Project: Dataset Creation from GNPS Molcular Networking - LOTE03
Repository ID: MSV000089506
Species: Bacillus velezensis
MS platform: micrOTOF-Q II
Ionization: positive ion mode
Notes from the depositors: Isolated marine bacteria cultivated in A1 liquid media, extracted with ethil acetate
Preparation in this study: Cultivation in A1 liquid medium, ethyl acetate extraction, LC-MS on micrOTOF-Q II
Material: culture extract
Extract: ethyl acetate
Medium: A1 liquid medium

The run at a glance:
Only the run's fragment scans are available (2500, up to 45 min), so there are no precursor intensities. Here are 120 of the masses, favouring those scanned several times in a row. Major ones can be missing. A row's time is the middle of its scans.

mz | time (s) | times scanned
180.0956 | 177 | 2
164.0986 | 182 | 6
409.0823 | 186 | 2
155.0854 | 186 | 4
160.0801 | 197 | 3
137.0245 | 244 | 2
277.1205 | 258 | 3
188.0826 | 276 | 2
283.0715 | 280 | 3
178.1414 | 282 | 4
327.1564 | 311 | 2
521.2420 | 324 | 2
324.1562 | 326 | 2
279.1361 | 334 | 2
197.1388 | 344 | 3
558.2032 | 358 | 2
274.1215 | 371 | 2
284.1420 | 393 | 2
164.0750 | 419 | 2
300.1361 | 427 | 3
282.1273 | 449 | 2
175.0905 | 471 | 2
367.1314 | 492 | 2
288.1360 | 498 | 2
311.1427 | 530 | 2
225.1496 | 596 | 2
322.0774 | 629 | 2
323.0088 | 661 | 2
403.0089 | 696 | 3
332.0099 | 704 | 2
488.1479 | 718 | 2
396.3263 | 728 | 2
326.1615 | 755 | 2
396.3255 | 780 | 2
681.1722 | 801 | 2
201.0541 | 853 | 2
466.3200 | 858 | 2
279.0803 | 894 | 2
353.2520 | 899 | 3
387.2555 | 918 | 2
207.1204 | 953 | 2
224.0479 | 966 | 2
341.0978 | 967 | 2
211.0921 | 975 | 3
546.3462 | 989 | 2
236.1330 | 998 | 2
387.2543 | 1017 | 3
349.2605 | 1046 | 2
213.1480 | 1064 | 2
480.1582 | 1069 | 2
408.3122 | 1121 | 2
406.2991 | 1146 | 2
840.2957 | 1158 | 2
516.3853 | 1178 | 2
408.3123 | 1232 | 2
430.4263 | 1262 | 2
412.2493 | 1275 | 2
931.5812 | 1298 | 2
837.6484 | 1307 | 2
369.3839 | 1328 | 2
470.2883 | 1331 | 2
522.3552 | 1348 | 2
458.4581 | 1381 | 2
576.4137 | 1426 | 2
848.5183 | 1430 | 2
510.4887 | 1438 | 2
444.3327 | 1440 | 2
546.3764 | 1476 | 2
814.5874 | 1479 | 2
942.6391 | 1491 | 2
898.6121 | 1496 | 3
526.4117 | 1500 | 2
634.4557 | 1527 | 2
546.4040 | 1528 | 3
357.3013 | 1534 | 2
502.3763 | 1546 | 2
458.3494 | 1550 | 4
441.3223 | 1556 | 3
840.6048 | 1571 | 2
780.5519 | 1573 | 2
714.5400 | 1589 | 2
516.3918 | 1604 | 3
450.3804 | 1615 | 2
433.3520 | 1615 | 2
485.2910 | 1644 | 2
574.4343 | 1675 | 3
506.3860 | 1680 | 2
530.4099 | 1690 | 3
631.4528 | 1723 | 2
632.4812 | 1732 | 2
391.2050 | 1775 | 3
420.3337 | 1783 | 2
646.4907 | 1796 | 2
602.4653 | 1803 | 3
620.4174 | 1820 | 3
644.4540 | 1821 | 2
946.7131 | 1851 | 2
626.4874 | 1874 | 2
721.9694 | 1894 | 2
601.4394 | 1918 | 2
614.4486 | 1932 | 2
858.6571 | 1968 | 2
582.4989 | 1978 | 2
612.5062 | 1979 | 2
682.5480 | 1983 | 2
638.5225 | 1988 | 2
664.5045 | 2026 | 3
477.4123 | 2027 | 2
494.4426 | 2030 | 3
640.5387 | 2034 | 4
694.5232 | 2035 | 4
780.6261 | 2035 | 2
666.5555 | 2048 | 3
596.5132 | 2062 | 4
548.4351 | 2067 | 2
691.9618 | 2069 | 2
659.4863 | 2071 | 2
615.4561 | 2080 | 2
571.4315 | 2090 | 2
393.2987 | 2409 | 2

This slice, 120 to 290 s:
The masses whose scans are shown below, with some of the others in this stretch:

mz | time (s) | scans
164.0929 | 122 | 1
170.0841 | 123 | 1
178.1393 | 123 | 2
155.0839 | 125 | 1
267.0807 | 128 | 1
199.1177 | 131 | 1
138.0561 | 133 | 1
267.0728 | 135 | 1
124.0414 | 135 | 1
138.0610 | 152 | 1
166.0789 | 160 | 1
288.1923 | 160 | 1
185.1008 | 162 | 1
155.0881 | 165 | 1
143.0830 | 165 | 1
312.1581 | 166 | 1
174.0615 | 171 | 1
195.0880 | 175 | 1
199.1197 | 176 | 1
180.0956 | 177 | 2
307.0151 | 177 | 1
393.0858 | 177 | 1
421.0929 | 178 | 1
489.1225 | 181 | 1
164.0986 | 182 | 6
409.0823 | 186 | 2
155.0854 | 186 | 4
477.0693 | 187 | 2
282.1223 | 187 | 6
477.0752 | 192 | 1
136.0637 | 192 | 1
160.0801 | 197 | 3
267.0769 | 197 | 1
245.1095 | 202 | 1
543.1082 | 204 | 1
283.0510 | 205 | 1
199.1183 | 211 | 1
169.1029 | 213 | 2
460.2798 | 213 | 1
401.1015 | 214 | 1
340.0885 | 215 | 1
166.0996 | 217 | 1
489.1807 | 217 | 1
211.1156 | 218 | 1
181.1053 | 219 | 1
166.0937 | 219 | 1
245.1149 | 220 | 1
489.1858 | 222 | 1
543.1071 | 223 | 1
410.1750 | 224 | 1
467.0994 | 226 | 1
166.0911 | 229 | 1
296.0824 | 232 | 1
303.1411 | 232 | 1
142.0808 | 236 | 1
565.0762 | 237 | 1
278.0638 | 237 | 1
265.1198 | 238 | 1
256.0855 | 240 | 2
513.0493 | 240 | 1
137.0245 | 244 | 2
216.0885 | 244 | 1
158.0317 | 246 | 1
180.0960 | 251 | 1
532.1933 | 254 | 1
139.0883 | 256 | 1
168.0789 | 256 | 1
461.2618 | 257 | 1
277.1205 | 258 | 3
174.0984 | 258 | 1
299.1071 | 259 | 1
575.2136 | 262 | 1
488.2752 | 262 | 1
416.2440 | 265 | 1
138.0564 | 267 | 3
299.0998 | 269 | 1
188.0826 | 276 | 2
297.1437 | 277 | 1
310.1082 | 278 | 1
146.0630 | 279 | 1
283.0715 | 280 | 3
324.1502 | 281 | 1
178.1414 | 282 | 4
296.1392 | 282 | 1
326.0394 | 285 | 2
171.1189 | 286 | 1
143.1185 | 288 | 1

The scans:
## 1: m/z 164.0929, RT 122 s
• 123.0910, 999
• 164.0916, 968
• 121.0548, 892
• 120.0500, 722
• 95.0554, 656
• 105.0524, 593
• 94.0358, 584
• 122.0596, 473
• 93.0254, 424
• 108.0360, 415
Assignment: No formula scored well. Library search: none.

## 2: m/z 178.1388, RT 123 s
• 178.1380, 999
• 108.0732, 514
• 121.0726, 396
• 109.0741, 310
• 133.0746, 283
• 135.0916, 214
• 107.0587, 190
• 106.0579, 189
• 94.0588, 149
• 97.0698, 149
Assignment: No formula scored well. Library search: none.

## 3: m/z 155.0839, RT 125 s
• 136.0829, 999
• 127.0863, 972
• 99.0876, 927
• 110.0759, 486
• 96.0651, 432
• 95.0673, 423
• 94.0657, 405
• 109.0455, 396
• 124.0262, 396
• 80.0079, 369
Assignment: Fragments with one fitting formula: 94.0657 C6H8N+. No formula scored well. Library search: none.

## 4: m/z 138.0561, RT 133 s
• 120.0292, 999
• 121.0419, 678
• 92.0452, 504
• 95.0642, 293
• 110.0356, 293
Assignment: Tentative composition C7H8NO2+. Some main peaks are unassigned, so the spectrum may be mixed.

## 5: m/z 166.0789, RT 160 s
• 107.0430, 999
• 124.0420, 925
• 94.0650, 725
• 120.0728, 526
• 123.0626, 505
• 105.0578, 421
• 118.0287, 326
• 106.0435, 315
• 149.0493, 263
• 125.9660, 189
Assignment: Neutral losses: CH2O2 to 120.0728. No formula scored well. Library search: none.

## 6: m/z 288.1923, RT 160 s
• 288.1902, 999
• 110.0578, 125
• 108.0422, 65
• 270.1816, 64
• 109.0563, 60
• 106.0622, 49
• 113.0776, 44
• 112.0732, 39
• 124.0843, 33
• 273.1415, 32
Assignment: Neutral losses: H2O to 270.1816. No formula scored well. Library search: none.

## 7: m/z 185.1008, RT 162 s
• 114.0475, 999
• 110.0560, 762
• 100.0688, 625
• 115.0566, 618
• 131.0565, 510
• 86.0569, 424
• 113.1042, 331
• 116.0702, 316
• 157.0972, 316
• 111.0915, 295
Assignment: Fragments with one fitting formula: 116.0702 C5H10NO2+. No formula scored well. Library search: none.

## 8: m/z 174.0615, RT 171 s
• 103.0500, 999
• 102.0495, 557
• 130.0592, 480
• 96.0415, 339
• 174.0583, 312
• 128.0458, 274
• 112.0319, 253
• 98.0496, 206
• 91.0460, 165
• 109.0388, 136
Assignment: Fragments with one fitting formula: 103.0500 C3H7N2O2+. No formula scored well. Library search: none.

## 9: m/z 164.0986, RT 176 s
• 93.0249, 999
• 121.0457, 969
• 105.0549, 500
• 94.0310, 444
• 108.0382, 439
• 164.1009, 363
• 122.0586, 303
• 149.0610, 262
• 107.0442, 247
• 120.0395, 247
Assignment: No formula scored well. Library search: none.

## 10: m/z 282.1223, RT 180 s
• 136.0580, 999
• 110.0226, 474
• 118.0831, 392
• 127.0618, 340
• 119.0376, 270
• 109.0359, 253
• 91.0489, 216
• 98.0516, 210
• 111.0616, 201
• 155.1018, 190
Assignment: Tentative composition C11H16N5O4+. A better scan would help confirm this.

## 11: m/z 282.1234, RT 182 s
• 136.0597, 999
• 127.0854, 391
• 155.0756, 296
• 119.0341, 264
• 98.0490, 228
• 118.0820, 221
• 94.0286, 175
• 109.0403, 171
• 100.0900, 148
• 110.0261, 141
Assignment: Likely formula C11H15N5O4 ([M+H]+, ion C11H16N5O4+). A better scan would help confirm this.
Candidates for C11H15N5O4 [M+H]+, with the chance of each:
  3'-O-Methyladenosine, COC1C(CO)OC(n2cnc3c(N)ncnc32)C1O: 0.08
  CC1(O)C(CO)OC(n2cnc3c(N)ncnc32)C1O: 0.04
  CC1(CO)OC(n2cnc3c(N)ncnc32)C(O)C1O: 0.03
  none of these: 0.85

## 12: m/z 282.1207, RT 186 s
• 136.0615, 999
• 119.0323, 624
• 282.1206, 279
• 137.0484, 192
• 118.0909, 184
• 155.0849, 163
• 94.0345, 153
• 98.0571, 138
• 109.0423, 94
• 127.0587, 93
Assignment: Likely formula C11H15N5O4 ([M+H]+, ion C11H16N5O4+).
Candidates for C11H15N5O4 [M+H]+, with the chance of each:
  3'-O-Methyladenosine, COC1C(CO)OC(n2cnc3c(N)ncnc32)C1O: 0.10
  CC1(O)C(CO)OC(n2cnc3c(N)ncnc32)C1O: 0.05
  CC1(CO)OC(n2cnc3c(N)ncnc32)C(O)C1O: 0.04
  none of these: 0.81

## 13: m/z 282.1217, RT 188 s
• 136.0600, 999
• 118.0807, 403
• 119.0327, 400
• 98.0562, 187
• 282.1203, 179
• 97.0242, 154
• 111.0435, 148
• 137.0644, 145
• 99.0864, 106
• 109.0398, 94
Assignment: Likely formula C11H15N5O4 ([M+H]+, ion C11H16N5O4+).

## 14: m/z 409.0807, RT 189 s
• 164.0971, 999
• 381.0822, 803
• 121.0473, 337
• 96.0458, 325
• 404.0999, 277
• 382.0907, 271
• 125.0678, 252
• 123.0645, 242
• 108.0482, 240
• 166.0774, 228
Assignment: Neutral losses: CO to 381.0822. Fragments with one fitting formula: 96.0458 C5H6NO+. No formula scored well. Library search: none.

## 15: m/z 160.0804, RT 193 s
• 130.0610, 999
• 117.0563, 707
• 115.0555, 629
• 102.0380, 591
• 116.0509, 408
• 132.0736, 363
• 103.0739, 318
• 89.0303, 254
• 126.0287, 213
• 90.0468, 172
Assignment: No formula scored well. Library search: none.

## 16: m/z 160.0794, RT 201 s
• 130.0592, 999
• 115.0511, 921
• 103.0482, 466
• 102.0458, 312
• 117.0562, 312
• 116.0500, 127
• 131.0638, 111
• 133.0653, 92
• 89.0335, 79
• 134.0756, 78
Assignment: No formula scored well. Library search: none.

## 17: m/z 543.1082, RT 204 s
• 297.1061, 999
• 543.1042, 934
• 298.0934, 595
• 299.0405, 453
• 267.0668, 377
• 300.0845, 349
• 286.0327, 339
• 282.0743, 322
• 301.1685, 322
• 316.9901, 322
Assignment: Ranked ion formulas (unconfirmed): C17H27N4O12S2+, score 0.09. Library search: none.

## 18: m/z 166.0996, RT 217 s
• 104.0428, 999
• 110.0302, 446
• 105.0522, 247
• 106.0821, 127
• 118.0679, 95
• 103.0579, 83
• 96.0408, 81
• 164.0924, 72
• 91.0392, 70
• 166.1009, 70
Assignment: No formula scored well. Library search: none.

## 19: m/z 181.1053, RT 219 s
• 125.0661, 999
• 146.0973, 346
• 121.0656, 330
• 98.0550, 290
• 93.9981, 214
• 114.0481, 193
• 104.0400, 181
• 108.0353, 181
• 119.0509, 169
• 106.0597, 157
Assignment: No formula scored well. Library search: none.

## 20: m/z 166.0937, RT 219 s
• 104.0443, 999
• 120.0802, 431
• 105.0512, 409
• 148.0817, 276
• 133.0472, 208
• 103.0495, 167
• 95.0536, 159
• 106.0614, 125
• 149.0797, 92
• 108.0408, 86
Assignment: Neutral losses: H2O to 148.0817. No formula scored well. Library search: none.

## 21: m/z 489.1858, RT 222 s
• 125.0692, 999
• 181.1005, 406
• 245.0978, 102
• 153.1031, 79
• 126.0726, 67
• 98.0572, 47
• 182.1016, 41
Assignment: Tentative composition C20H33N4O6S2+.

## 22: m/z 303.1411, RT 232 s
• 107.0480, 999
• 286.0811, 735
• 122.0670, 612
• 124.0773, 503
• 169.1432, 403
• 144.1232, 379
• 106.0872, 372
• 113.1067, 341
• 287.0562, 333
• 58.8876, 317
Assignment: Fragments with one fitting formula: 113.1067 C6H13N2+, 106.0872 C4H12NO2+. No formula scored well. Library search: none.

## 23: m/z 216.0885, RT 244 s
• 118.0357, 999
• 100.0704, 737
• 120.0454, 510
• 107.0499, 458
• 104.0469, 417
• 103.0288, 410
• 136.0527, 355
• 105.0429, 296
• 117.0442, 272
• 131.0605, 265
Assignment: Fragments with one fitting formula: 107.0499 C7H7O+. No formula scored well. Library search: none.

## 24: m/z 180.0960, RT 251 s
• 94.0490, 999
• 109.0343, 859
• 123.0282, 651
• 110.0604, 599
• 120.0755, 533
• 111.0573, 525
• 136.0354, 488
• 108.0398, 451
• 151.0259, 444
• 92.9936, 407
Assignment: No formula scored well. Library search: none.

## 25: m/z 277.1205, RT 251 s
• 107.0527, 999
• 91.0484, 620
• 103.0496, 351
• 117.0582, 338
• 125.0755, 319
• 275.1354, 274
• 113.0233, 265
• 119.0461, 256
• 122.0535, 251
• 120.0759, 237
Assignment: Fragments with one fitting formula: 113.0233 C5H5O3+, 103.0496 C3H7N2O2+. No formula scored well. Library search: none.

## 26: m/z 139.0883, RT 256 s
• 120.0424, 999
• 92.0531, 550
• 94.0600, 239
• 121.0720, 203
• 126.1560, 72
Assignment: Tentative composition C7H11N2O+. A better scan would help confirm this. Some main peaks are unassigned, so the spectrum may be mixed.

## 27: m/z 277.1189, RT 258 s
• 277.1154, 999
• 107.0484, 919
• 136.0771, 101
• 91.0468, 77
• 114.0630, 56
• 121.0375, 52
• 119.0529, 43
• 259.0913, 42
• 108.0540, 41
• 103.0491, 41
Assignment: Fragments with one fitting formula: 136.0771 C8H10NO+. Ranked ion formulas (unconfirmed): C14H17N2O4+, score 0.66. Top candidate: [M+H]+ of C14H16N2O4. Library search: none.

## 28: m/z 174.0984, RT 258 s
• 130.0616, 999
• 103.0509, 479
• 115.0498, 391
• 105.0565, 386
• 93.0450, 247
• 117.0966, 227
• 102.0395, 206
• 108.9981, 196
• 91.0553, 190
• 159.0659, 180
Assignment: Fragments with one fitting formula: 115.0498 C4H7N2O2+. No formula scored well. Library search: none.

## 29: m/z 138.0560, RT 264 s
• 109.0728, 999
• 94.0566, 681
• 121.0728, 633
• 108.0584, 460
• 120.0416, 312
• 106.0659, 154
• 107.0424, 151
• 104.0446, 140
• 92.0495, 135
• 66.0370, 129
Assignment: Neutral losses: CH2O2 to 92.0495. Composition C7H8NO2+; not identified further. Some main peaks are unassigned, so the spectrum may be mixed.

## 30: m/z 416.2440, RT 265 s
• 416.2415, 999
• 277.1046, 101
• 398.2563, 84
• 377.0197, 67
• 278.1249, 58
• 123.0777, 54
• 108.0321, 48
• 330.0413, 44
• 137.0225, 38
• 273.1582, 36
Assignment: No formula scored well. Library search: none.

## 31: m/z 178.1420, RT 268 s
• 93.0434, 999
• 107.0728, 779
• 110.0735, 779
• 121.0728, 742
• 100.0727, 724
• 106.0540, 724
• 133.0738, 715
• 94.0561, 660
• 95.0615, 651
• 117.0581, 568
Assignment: No formula scored well. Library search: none.

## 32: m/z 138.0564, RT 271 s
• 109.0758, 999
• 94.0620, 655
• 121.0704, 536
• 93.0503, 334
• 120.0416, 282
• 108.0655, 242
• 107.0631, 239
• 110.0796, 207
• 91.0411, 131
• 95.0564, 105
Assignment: Tentative composition C7H8NO2+. A better scan would help confirm this. Some main peaks are unassigned, so the spectrum may be mixed.

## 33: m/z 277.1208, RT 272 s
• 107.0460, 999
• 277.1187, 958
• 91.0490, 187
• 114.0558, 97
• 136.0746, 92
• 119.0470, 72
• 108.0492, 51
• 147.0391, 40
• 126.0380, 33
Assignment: Tentative composition C14H17N2O4+. A better scan would help confirm this.

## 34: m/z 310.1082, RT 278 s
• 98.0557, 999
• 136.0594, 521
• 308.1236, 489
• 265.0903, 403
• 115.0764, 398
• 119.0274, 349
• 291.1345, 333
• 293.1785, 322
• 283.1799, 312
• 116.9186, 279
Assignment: Fragments with one fitting formula: 115.0764 C6H11O2+. No formula scored well. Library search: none.

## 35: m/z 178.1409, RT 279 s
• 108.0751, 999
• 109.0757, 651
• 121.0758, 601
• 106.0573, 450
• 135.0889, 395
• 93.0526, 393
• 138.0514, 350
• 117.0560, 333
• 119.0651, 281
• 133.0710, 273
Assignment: No formula scored well. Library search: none.

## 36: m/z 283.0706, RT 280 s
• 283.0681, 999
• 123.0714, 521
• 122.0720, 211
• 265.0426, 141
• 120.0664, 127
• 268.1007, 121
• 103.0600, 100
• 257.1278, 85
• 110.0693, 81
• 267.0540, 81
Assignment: Fragments with one fitting formula: 120.0664 C4H10NO3+. No formula scored well. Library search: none.

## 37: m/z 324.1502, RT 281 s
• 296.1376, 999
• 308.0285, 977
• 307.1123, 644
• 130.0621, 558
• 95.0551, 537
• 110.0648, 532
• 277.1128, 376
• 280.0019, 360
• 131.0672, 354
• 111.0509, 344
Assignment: No formula scored well. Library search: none.

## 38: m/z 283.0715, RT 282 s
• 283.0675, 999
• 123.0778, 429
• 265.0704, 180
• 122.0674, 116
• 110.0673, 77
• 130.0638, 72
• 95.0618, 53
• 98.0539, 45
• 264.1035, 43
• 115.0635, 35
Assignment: No formula scored well. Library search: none.

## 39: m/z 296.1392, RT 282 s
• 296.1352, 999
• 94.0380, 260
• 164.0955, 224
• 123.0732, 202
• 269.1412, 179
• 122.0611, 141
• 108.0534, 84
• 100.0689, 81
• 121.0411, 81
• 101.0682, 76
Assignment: Neutral losses: C5H8O4 to 164.0955. Tentative composition C12H18N5O4+. A better scan would help confirm this.

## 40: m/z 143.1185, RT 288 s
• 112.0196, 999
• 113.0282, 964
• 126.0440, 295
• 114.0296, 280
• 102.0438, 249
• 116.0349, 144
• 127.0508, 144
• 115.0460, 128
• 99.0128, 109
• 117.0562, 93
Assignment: Tentative composition C7H15N2O+. Some main peaks are unassigned, so the spectrum may be mixed.

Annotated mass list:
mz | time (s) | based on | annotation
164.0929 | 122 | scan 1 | unknown
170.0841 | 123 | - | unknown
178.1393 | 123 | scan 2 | unknown
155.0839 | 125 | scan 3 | unknown
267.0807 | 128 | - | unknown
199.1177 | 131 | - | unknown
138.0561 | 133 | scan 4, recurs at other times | tentatively C7H8NO2+ (the spectrum may be mixed) (perhaps background, or a peak's tail)
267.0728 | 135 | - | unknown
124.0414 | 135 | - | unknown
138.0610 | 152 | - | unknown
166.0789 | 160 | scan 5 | unknown
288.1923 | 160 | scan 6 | unknown
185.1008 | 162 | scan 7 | unknown
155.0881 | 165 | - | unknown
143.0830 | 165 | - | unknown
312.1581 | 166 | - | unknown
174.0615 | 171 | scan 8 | unknown
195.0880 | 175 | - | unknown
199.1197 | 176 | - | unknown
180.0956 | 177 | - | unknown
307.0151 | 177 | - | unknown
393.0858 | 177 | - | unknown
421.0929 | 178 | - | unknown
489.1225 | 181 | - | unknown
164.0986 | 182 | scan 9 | unknown
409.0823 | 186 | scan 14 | unknown
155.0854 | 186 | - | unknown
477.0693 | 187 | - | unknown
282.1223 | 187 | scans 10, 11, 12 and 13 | probably C11H15N5O4 [M+H]+
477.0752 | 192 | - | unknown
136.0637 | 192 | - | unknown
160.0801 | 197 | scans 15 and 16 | unknown
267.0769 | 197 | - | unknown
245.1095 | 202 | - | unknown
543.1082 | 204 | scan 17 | unknown
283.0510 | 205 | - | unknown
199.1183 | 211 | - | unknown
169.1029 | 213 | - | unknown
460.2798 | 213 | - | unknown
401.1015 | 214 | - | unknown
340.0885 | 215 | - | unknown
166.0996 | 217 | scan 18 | unknown
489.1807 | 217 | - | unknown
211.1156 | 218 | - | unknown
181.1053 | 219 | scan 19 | unknown
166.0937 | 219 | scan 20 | unknown
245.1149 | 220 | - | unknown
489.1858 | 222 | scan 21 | tentatively C20H33N4O6S2+
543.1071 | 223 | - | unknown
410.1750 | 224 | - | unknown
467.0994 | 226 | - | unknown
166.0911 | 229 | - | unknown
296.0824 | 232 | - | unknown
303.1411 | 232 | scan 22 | unknown
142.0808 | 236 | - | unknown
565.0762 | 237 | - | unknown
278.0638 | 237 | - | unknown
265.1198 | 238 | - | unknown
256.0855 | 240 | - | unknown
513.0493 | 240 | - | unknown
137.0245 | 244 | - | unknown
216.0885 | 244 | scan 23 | unknown
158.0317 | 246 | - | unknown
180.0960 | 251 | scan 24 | unknown
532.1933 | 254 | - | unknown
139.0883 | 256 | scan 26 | tentatively C7H11N2O+ (the spectrum may be mixed)
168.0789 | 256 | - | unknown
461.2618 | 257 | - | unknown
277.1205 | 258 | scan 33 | tentatively C14H17N2O4+
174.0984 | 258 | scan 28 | unknown
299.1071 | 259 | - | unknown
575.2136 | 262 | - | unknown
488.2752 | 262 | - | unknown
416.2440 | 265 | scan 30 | unknown
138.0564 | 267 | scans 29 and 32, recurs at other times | probably C7H8NO2+ (the spectrum may be mixed) (perhaps background, or a peak's tail)
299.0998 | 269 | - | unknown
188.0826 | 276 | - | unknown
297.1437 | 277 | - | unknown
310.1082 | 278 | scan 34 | unknown
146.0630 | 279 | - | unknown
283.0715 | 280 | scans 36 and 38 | unknown
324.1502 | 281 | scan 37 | unknown
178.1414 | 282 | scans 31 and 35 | unknown
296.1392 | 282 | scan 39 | tentatively C12H18N5O4+
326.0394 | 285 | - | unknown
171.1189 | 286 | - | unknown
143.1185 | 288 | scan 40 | tentatively C7H15N2O+ (the spectrum may be mixed)